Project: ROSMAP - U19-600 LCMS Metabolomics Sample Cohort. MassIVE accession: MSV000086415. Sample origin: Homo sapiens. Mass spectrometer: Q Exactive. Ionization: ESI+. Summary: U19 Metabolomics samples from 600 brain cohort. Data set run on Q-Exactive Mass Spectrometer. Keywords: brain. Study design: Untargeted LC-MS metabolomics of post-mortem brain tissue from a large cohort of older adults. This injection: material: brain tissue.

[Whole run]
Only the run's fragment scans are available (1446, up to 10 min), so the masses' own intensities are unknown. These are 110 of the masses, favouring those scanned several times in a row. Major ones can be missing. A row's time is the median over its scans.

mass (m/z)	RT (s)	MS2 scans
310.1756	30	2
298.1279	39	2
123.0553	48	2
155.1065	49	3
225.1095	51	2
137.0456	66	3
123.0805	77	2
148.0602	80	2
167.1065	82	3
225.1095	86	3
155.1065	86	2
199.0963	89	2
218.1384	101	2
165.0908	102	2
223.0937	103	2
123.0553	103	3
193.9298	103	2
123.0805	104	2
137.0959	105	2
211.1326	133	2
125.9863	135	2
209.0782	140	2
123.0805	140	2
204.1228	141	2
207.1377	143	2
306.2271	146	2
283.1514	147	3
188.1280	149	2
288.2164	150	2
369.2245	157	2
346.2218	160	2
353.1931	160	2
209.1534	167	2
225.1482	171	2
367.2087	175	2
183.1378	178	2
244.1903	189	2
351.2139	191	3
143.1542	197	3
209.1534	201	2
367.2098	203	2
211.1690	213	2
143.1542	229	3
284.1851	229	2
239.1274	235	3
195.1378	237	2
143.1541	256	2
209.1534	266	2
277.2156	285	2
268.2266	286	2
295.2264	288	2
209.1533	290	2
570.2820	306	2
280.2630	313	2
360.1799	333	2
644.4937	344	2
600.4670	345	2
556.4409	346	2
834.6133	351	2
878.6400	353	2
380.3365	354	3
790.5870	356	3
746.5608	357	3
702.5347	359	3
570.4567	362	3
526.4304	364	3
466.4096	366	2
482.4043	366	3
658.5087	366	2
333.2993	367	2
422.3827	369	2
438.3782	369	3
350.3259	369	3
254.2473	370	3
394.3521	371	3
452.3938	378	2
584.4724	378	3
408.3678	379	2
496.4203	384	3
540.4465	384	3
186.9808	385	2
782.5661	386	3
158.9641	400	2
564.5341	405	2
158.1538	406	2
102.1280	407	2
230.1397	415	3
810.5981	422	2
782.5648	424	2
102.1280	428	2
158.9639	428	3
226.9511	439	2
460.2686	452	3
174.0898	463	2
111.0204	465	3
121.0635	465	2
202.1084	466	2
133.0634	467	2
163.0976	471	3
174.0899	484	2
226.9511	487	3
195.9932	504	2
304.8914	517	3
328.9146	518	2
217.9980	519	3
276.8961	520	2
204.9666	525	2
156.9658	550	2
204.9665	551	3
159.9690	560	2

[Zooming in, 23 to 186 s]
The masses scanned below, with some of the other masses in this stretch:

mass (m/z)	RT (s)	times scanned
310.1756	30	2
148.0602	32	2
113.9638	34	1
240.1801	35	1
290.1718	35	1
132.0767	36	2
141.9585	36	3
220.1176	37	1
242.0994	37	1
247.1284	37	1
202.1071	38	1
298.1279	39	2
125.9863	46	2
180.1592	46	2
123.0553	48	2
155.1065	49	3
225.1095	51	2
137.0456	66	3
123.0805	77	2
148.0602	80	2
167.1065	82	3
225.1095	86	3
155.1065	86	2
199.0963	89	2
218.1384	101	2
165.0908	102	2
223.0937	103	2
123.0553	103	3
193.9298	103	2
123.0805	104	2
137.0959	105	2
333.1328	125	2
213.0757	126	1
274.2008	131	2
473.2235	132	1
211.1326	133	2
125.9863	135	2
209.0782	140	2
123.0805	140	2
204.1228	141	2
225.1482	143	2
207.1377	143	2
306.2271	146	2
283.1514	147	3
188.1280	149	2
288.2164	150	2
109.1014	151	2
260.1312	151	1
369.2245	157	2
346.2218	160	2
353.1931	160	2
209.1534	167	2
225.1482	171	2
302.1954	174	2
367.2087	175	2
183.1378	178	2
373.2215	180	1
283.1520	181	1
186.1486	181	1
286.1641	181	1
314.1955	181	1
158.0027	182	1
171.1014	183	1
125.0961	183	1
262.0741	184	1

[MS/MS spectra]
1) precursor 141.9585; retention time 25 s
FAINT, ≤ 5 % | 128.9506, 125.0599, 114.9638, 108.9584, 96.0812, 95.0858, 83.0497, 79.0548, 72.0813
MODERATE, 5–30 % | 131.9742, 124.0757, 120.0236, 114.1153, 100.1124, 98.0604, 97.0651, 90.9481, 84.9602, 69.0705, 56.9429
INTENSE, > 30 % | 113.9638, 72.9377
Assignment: Likely inorganic or metal-containing ion. Confidence 0.80.

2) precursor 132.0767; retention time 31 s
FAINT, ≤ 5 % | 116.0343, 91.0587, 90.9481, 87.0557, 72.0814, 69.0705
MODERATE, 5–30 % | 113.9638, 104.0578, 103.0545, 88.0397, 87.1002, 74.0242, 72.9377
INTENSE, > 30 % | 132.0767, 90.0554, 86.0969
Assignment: The ion is C4H10N3O2+. Confidence 1.00. Class: Carboxylic acids and derivatives.
Fragment ions:
m/z 74.0242 C2H4NO2+ (C2H6N2 lost)
m/z 88.0397 C3H6NO2+ (CH4N2 lost)
m/z 90.0554 C3H8NO2+ (CH2N2 lost)
m/z 132.0767 C4H10N3O2+ precursor

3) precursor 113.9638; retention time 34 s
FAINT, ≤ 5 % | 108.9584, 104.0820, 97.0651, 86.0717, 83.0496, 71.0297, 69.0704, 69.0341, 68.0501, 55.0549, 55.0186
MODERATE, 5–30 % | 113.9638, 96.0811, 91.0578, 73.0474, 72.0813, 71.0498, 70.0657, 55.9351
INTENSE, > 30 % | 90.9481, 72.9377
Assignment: Likely iron adduct ion: FeC2H4NO+. Confidence 0.97.

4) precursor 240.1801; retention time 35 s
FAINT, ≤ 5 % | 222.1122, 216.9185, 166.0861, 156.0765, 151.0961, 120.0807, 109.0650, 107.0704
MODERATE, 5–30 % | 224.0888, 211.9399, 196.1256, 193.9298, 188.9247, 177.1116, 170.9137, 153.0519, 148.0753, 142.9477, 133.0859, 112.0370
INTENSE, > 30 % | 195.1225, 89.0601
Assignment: [M+NH4]+ of C10H22O5; best candidate, uncertain: 3,6,9,12-Tetraoxatetradecan-1-ol, CCOCCOCCOCCOCCO. Confidence 0.60.
Possible structures for C10H22O5 [M+NH4]+ (probability):
3,6,9,12-Tetraoxatetradecan-1-ol, CCOCCOCCOCCOCCO, p=60%
none of these, p=40%
Fragment ions:
m/z 89.0601 C4H9O2+
m/z 107.0704 C4H11O3+
m/z 151.0961 C6H15O4+ (C4H11NO lost)
m/z 177.1116 C8H17O4+
m/z 195.1225 C8H19O5+ (C2H7N lost)

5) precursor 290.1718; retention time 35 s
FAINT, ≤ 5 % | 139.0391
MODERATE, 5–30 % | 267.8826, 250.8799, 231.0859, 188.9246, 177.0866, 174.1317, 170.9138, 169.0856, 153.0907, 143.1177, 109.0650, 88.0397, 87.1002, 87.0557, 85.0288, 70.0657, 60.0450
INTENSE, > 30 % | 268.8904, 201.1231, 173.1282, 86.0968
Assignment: Ion C12H24N3O5+, likely [M+H]+ of C12H23N3O5; structure open. Confidence 0.89.
Fragment ions:
m/z 60.0450 C2H6NO+
m/z 70.0657 C4H8N+
m/z 85.0288 C4H5O2+
m/z 86.0968 C5H12N+
m/z 87.0557 C3H7N2O+
m/z 88.0397 C3H6NO2+
m/z 109.0650 C7H9O+
m/z 139.0391 C7H7O3+
m/z 143.1177 C7H15N2O+
m/z 153.0907 C9H13O2+
m/z 169.0856 C9H13O3+
m/z 173.1282 C8H17N2O2+
m/z 177.0866 C6H13N2O4+
m/z 201.1231 C9H17N2O3+ (C3H7NO2 lost)

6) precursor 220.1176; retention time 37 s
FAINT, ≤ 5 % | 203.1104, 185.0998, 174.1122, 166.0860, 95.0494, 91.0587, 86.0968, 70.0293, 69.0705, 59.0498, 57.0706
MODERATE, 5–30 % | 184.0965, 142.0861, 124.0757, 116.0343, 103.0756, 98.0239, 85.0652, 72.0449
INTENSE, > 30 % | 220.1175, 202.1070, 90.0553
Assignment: [M+H]+, C9H17NO5, OCC(C)(C)C(O)C(=O)NCCC(=O)O, pantothenic acid [level 2]. Compound class: Organooxygen compounds.
Fragment ions:
m/z 57.0706 C4H9+
m/z 59.0498 C3H7O+
m/z 69.0705 C5H9+
m/z 70.0293 C3H4NO+
m/z 72.0449 C3H6NO+
m/z 85.0652 C5H9O+
m/z 86.0968 C5H12N+
m/z 90.0553 C3H8NO2+
m/z 95.0494 C6H7O+
m/z 98.0239 C4H4NO2+
m/z 103.0756 C5H11O2+ (*C(O)C(C)(C)CO)
m/z 116.0343 C4H6NO3+ (*C(=O)NCCC(=O)O)
m/z 124.0757 C7H10NO+
m/z 142.0861 C7H12NO2+ (C2H6O3 lost)
m/z 166.0860 C9H12NO2+ (3 H2O lost)
m/z 174.1122 C8H16NO3+ (CH2O2 lost)
m/z 184.0965 C9H14NO3+ (2 H2O lost)
m/z 202.1070 C9H16NO4+ (H2O lost)
m/z 220.1175 C9H18NO5+ precursor

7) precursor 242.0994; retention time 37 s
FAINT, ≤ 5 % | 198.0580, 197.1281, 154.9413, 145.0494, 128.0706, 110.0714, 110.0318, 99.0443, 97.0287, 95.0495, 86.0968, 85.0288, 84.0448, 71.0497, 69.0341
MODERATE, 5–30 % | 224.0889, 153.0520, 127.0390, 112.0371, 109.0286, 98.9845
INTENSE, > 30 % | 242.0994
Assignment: Comes out with scan 6, and the two masses fit one molecule, C9H17NO5, as [M+H]+ there and [M+Na]+ here. Likely pantothenic acid, CC(C)(CO)C(O)C(=O)NCCC(=O)O (C9H17NO5, [M+Na]+). Confidence 0.79.
Possible structures for C9H17NO5 [M+Na]+ (probability):
pantothenic acid, CC(C)(CO)C(O)C(=O)NCCC(=O)O, p=79%
none of these, p=21%
Fragment ions:
m/z 69.0341 C4H5O+
m/z 71.0497 C4H7O+
m/z 84.0448 C4H6NO+
m/z 85.0288 C4H5O2+
m/z 86.0968 C5H12N+
m/z 95.0495 C6H7O+
m/z 97.0287 C5H5O2+
m/z 99.0443 C5H7O2+
m/z 109.0286 C6H5O2+
m/z 112.0371 C3H7NNaO2+
m/z 127.0390 C6H7O3+
m/z 128.0706 C6H10NO2+
m/z 145.0494 C6H9O4+ (C3H8NNaO lost)
m/z 153.0520 C6H10NaO3+ (C3H7NO2 lost)
m/z 224.0889 C9H15NNaO4+ (H2O lost)
m/z 242.0994 C9H17NNaO5+ precursor

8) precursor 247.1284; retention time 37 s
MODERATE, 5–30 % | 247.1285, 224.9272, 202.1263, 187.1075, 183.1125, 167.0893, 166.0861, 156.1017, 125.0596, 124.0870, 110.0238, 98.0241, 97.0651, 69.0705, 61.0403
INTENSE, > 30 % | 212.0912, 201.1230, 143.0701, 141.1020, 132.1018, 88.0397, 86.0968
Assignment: [M+H]+ of C10H18N2O5; a weak lead is aspartylleucine, CC(C)CC(NC(=O)C(N)CC(=O)O)C(=O)O or something close to it. Confidence 0.59.
Fragment ions:
m/z 69.0705 C5H9+
m/z 86.0968 C5H12N+
m/z 88.0397 C3H6NO2+
m/z 97.0651 C6H9O+
m/z 98.0241 C4H4NO2+
m/z 110.0238 C5H4NO2+
m/z 125.0596 C7H9O2+
m/z 132.1018 C6H14NO2+
m/z 141.1020 C7H13N2O+
m/z 143.0701 C7H11O3+
m/z 156.1017 C8H14NO2+ (C2H5NO3 lost)
m/z 166.0861 C9H12NO2+
m/z 183.1125 C9H15N2O2+ (CH2O2 + H2O lost)
m/z 187.1075 C8H15N2O3+ (C2H4O2 lost)
m/z 201.1230 C9H17N2O3+ (CH2O2 lost)
m/z 212.0912 C10H14NO4+ (H2O + NH3 lost)
m/z 247.1285 C10H19N2O5+ precursor

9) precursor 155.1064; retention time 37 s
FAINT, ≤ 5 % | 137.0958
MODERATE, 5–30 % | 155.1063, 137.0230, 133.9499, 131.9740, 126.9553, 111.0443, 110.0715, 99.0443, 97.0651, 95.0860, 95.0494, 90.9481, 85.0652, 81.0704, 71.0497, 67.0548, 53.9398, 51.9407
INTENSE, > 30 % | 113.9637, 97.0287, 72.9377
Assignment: The ion is C9H15O2+. This scan alone may not settle the call. Much of the strong signal is not assigned to this ion.

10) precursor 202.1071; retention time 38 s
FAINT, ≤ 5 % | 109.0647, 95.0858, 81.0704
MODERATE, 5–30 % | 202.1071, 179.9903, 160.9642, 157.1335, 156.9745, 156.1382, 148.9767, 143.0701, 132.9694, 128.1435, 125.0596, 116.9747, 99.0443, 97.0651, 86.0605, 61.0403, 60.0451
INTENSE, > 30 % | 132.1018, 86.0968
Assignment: Ion C9H16NO4+, likely [M+H]+ of C9H15NO4; structure open. Confidence 0.75. Class: Carboxylic acids and derivatives.
Fragment ions:
m/z 60.0451 C2H6NO+
m/z 81.0704 C6H9+
m/z 86.0605 C4H8NO+
m/z 86.0968 C5H12N+
m/z 95.0858 C7H11+
m/z 97.0651 C6H9O+
m/z 99.0443 C5H7O2+
m/z 109.0647 C7H9O+ (C2H7NO3 lost)
m/z 125.0596 C7H9O2+ (C2H7NO2 lost)
m/z 132.1018 C6H14NO2+ (C3H2O2 lost)
m/z 143.0701 C7H11O3+ (C2H5NO lost)
m/z 202.1071 C9H16NO4+ precursor

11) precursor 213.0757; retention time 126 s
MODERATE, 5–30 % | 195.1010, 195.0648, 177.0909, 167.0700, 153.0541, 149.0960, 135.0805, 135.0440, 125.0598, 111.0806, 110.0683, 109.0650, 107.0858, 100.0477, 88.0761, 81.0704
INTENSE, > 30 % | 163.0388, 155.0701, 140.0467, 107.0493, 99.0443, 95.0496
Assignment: Ion C10H13O5+, likely [M+H]+ of C10H12O5; structure open. Confidence 0.96.
Possible structures for C10H12O5 [M+H]+ (probability):
Danielone, COc1cc(C(=O)CO)cc(OC)c1O, p=52%
2-hydroxy-1-(3-hydroxy-2,4-dimethoxyphenyl)ethanone, COc1ccc(C(=O)CO)c(OC)c1O, p=3%
none of these, p=45%
Fragment ions:
m/z 81.0704 C6H9+
m/z 95.0496 C6H7O+
m/z 99.0443 C5H7O2+
m/z 107.0493 C7H7O+
m/z 107.0858 C8H11+
m/z 109.0650 C7H9O+
m/z 111.0806 C7H11O+
m/z 125.0598 C7H9O2+ (C3H4O3 lost)
m/z 135.0440 C8H7O2+ (C2H6O3 lost)
m/z 135.0805 C9H11O+ (CH2O4 lost)
m/z 140.0467 C7H8O3+•
m/z 153.0541 C8H9O3+ (C2H4O2 lost)
m/z 155.0701 C8H11O3+ (C2H2O2 lost)
m/z 163.0388 C9H7O3+
m/z 167.0700 C9H11O3+ (CH2O2 lost)
m/z 195.0648 C10H11O4+ (H2O lost)

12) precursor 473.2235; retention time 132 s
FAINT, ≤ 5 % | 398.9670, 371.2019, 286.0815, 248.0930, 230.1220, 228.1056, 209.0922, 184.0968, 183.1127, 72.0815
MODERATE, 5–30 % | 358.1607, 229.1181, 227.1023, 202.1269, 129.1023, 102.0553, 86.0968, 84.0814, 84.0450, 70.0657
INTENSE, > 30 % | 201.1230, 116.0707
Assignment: Ion C20H33N4O9+, likely [M+H]+ of C20H32N4O9; structure open. Confidence 0.99.
Possible structures for C20H32N4O9 [M+H]+ (probability):
CC(C)CC(NC(=O)C(N)CC(=O)O)C(=O)NC(CCC(=O)O)C(=O)N1CCCC1C(=O)O (in silico), p=9%
CCC(C)C(NC(=O)C(N)CC(=O)O)C(=O)NC(CCC(=O)O)C(=O)N1CCCC1C(=O)O (in silico), p=5%
none of these, p=86%
Fragment ions:
m/z 70.0657 C4H8N+
m/z 72.0815 C4H10N+
m/z 84.0450 C4H6NO+
m/z 84.0814 C5H10N+
m/z 86.0968 C5H12N+
m/z 102.0553 C4H8NO2+
m/z 116.0707 C5H10NO2+
m/z 129.1023 C6H13N2O+
m/z 183.1127 C9H15N2O2+
m/z 201.1230 C9H17N2O3+
m/z 227.1023 C10H15N2O4+
m/z 229.1181 C10H17N2O4+
m/z 358.1607 C15H24N3O7+

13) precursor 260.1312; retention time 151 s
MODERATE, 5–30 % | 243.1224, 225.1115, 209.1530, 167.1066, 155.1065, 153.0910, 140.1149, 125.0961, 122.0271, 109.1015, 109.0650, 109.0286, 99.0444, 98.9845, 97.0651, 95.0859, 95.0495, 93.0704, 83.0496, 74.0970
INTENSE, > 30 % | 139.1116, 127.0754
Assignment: Ion C12H22NO3S+, likely [M+H]+ of C12H21NO3S; structure open. Confidence 0.79. Class: Carboxylic acids and derivatives.
Fragment ions:
m/z 74.0970 C4H12N+
m/z 83.0496 C5H7O+
m/z 93.0704 C7H9+
m/z 95.0495 C6H7O+
m/z 95.0859 C7H11+
m/z 97.0651 C6H9O+
m/z 99.0444 C5H7O2+
m/z 109.0286 C6H5O2+
m/z 109.0650 C7H9O+
m/z 109.1015 C8H13+
m/z 122.0271 C3H8NO2S+
m/z 125.0961 C8H13O+
m/z 127.0754 C7H11O2+
m/z 139.1116 C9H15O+
m/z 153.0910 C9H13O2+
m/z 155.1065 C9H15O2+
m/z 167.1066 C10H15O2+ (C2H7NOS lost)

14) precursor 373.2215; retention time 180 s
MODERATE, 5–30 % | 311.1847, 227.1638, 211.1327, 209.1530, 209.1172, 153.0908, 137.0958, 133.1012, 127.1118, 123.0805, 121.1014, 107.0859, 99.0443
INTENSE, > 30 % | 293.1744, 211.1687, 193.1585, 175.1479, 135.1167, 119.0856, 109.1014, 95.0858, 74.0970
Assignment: Ion C19H33O7+, likely [M+H]+ of C19H32O7; structure open. Confidence 0.83.
Fragment ions:
m/z 95.0858 C7H11+
m/z 99.0443 C5H7O2+
m/z 107.0859 C8H11+
m/z 109.1014 C8H13+
m/z 119.0856 C9H11+
m/z 121.1014 C9H13+
m/z 123.0805 C8H11O+
m/z 127.1118 C8H15O+
m/z 133.1012 C10H13+
m/z 135.1167 C10H15+
m/z 137.0958 C9H13O+
m/z 153.0908 C9H13O2+
m/z 175.1479 C13H19+
m/z 193.1585 C13H21O+
m/z 209.1172 C12H17O3+
m/z 209.1530 C13H21O2+
m/z 211.1327 C12H19O3+
m/z 211.1687 C13H23O2+
m/z 227.1638 C13H23O3+
m/z 293.1744 C17H25O4+

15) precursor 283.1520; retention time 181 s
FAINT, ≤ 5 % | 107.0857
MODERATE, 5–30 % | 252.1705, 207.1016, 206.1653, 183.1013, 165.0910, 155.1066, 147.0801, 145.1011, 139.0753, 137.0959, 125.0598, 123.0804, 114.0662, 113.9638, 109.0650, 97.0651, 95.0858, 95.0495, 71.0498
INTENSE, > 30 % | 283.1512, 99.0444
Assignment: Losses from the precursor: C6H10O4 to 137.0959. By mass alone: 155.1066 C9H15O2+, 145.1011 C11H13+, 137.0959 C9H13O+, 123.0804 C8H11O+, 114.0662 C4H8N3O+, 107.0857 C8H11+, 99.0444 C5H7O2+, 97.0651 C6H9O+, 95.0858 C7H11+.

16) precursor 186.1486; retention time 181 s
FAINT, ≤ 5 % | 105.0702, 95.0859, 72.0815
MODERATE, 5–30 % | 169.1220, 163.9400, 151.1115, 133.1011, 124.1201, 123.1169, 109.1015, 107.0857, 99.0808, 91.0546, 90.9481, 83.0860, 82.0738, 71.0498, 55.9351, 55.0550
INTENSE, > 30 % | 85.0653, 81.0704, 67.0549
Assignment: Ion C10H20NO2+, likely [M+NH4]+ of C10H16O2; structure open. Confidence 0.80.
Fragment ions:
m/z 55.0550 C4H7+
m/z 67.0549 C5H7+
m/z 71.0498 C4H7O+
m/z 81.0704 C6H9+
m/z 83.0860 C6H11+
m/z 85.0653 C5H9O+
m/z 91.0546 C7H7+
m/z 95.0859 C7H11+ (C3H9NO2 lost)
m/z 99.0808 C6H11O+ (C4H9NO lost)
m/z 105.0702 C8H9+
m/z 107.0857 C8H11+
m/z 109.1015 C8H13+ (C2H7NO2 lost)
m/z 123.1169 C9H15+ (CH5NO2 lost)
m/z 133.1011 C10H13+ (2 H2O + NH3 lost)
m/z 151.1115 C10H15O+ (H2O + NH3 lost)
m/z 169.1220 C10H17O2+ (NH3 lost)

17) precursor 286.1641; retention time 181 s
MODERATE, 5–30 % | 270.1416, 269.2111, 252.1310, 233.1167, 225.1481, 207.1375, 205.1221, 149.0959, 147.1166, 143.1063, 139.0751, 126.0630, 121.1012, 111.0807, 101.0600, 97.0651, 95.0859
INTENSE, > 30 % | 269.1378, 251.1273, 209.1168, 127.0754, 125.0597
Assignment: Ion C14H24NO5+, likely [M+NH4]+ of C14H20O5; structure open. Confidence 1.00.
Fragment ions:
m/z 95.0859 C7H11+
m/z 97.0651 C6H9O+
m/z 101.0600 C5H9O2+
m/z 111.0807 C7H11O+
m/z 121.1012 C9H13+
m/z 125.0597 C7H9O2+
m/z 127.0754 C7H11O2+
m/z 139.0751 C8H11O2+
m/z 143.1063 C8H15O2+
m/z 147.1166 C11H15+
m/z 149.0959 C10H13O+
m/z 205.1221 C13H17O2+
m/z 207.1375 C13H19O2+ (CH5NO3 lost)
m/z 209.1168 C12H17O3+ (C2H7NO2 lost)
m/z 225.1481 C13H21O3+ (CH3NO2 lost)
m/z 233.1167 C14H17O3+ (2 H2O + NH3 lost)
m/z 251.1273 C14H19O4+ (H2O + NH3 lost)

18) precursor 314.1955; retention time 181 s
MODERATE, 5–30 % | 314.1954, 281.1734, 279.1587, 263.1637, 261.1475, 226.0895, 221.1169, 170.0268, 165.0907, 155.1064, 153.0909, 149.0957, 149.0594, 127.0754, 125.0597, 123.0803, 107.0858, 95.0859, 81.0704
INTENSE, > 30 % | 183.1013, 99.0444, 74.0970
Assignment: Tentative composition C16H28NO5+. This scan alone may not settle the call. Confidence 0.75.
Fragment ions:
m/z 81.0704 C6H9+
m/z 95.0859 C7H11+
m/z 99.0444 C5H7O2+
m/z 107.0858 C8H11+
m/z 123.0803 C8H11O+
m/z 125.0597 C7H9O2+
m/z 127.0754 C7H11O2+
m/z 149.0594 C9H9O2+
m/z 149.0957 C10H13O+
m/z 153.0909 C9H13O2+
m/z 155.1064 C9H15O2+
m/z 165.0907 C10H13O2+
m/z 183.1013 C10H15O3+
m/z 221.1169 C13H17O3+
m/z 279.1587 C16H23O4+ (H2O + NH3 lost)
m/z 314.1954 C16H28NO5+ precursor

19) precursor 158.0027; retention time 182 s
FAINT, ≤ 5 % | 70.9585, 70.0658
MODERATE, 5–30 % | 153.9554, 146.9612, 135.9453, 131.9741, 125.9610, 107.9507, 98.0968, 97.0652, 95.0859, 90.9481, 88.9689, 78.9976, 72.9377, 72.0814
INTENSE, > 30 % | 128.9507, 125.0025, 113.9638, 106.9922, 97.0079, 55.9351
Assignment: Likely iron adduct ion: FeC5H10O2+. This scan alone may not settle the call. Confidence 0.95.

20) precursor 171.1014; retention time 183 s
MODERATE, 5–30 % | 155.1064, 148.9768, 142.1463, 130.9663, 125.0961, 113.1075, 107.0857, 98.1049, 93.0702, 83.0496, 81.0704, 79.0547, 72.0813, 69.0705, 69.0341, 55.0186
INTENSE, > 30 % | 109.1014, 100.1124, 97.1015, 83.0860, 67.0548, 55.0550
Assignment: Ion C9H15O3+, likely [M+H]+ of C9H14O3; structure open. Confidence 0.76.
Fragment ions:
m/z 55.0186 C3H3O+
m/z 55.0550 C4H7+
m/z 67.0548 C5H7+
m/z 69.0341 C4H5O+
m/z 69.0705 C5H9+
m/z 79.0547 C6H7+ (C3H8O3 lost)
m/z 81.0704 C6H9+ (C3H6O3 lost)
m/z 83.0496 C5H7O+ (C4H8O2 lost)
m/z 83.0860 C6H11+ (C3H4O3 lost)
m/z 93.0702 C7H9+ (C2H6O3 lost)
m/z 97.1015 C7H13+ (C2H2O3 lost)
m/z 107.0857 C8H11+ (CH2O2 + H2O lost)
m/z 109.1014 C8H13+ (CH2O3 lost)
m/z 125.0961 C8H13O+ (CH2O2 lost)

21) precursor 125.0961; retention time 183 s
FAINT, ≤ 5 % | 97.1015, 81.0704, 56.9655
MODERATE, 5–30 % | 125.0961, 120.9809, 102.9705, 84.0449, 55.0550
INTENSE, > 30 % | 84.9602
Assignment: Ion C8H13O+, likely [M+H]+ of C8H12O; structure open. Much of the strong signal is not assigned to this ion.

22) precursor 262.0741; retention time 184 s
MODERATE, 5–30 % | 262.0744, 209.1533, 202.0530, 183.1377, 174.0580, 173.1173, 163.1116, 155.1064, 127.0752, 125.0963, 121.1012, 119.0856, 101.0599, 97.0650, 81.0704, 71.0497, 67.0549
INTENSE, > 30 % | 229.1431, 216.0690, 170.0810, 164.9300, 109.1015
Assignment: The ion is C10H16NO5S+. This scan alone may not settle the call. Confidence 0.95.
Fragment ions:
m/z 67.0549 C5H7+
m/z 71.0497 C4H7O+
m/z 81.0704 C6H9+
m/z 97.0650 C6H9O+
m/z 101.0599 C5H9O2+
m/z 109.1015 C8H13+
m/z 119.0856 C9H11+
m/z 121.1012 C9H13+
m/z 125.0963 C8H13O+
m/z 127.0752 C7H11O2+
m/z 155.1064 C9H15O2+
m/z 170.0810 C8H12NO3+ (C2H4O2S lost)
m/z 174.0580 C7H12NO2S+ (C3H4O3 lost)
m/z 202.0530 C8H12NO3S+ (C2H4O2 lost)
m/z 216.0690 C9H14NO3S+ (CH2O2 lost)
m/z 262.0744 C10H16NO5S+ precursor

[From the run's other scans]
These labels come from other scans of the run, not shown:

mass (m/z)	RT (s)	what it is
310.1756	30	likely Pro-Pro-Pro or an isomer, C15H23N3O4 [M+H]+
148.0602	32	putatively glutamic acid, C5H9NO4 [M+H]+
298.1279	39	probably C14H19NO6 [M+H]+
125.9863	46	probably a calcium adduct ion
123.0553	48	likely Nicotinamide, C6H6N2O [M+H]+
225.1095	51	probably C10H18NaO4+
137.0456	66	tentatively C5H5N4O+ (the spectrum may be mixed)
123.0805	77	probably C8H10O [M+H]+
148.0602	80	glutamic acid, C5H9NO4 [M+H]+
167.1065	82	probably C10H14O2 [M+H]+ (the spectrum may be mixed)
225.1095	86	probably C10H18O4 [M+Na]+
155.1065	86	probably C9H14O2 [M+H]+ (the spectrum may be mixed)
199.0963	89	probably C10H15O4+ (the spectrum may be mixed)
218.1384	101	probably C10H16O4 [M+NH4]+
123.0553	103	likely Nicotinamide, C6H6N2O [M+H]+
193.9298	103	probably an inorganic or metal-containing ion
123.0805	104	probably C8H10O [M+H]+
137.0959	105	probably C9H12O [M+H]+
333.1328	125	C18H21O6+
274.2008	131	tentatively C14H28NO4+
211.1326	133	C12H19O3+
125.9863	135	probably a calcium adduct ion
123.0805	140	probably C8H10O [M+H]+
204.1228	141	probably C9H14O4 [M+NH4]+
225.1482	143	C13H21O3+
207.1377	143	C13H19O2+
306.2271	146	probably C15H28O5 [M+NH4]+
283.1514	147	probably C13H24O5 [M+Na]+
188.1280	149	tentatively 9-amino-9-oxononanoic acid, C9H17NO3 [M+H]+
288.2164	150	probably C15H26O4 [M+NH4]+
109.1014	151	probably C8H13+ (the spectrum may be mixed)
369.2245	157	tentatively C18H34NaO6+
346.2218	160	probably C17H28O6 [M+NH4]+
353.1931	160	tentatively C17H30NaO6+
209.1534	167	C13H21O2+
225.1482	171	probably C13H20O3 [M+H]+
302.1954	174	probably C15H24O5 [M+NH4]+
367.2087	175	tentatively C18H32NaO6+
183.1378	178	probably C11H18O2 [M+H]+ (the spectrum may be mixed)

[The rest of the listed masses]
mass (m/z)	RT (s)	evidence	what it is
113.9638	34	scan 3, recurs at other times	probably an iron adduct ion (perhaps background, or a peak's tail)
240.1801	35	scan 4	tentatively 3,6,9,12-Tetraoxatetradecan-1-ol, C10H22O5 [M+NH4]+, usually a lab contaminant
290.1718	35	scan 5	probably C12H23N3O5 [M+H]+
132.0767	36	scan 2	C4H10N3O2+
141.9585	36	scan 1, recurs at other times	probably an inorganic or metal-containing ion (perhaps background, or a peak's tail)
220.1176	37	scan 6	putatively pantothenic acid, C9H17NO5 [M+H]+
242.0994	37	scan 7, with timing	probably [M+Na]+ of the molecule that gives 220.1176 (putatively pantothenic acid)
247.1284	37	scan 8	tentatively aspartylleucine or an isomer, C10H18N2O5 [M+H]+
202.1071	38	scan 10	probably C9H15NO4 [M+H]+
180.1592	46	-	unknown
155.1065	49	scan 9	probably C9H15O2+ (the spectrum may be mixed)
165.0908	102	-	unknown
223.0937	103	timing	probably [M+Na]+ of the molecule that gives 218.1384 (C10H16O4)
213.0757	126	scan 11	probably C10H12O5 [M+H]+
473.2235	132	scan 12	probably C20H32N4O9 [M+H]+
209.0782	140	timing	probably [M+Na]+ of the molecule that gives 204.1228 (C9H14O4)
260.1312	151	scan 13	probably C12H21NO3S [M+H]+
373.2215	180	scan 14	probably C19H32O7 [M+H]+
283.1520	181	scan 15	unknown
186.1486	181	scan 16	probably C10H16O2 [M+NH4]+
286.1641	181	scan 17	probably C14H20O5 [M+NH4]+
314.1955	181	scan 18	tentatively C16H28NO5+
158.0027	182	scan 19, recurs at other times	probably an iron adduct ion (perhaps background, or a peak's tail)
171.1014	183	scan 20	probably C9H14O3 [M+H]+
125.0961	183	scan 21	probably C8H12O [M+H]+ (the spectrum may be mixed)
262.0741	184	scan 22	probably C10H16NO5S+

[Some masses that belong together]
- At 37 s, 2 masses probably come from one molecule, putatively pantothenic acid (C9H17NO5): 220.1176 [M+H]+ and 242.0994 [M+Na]+.
- At 101 s, 2 masses probably come from one molecule, C10H16O4: 218.1384 [M+NH4]+ and 223.0937 [M+Na]+.
- At 141 s, 2 masses probably come from one molecule, C9H14O4: 204.1228 [M+NH4]+ and 209.0782 [M+Na]+.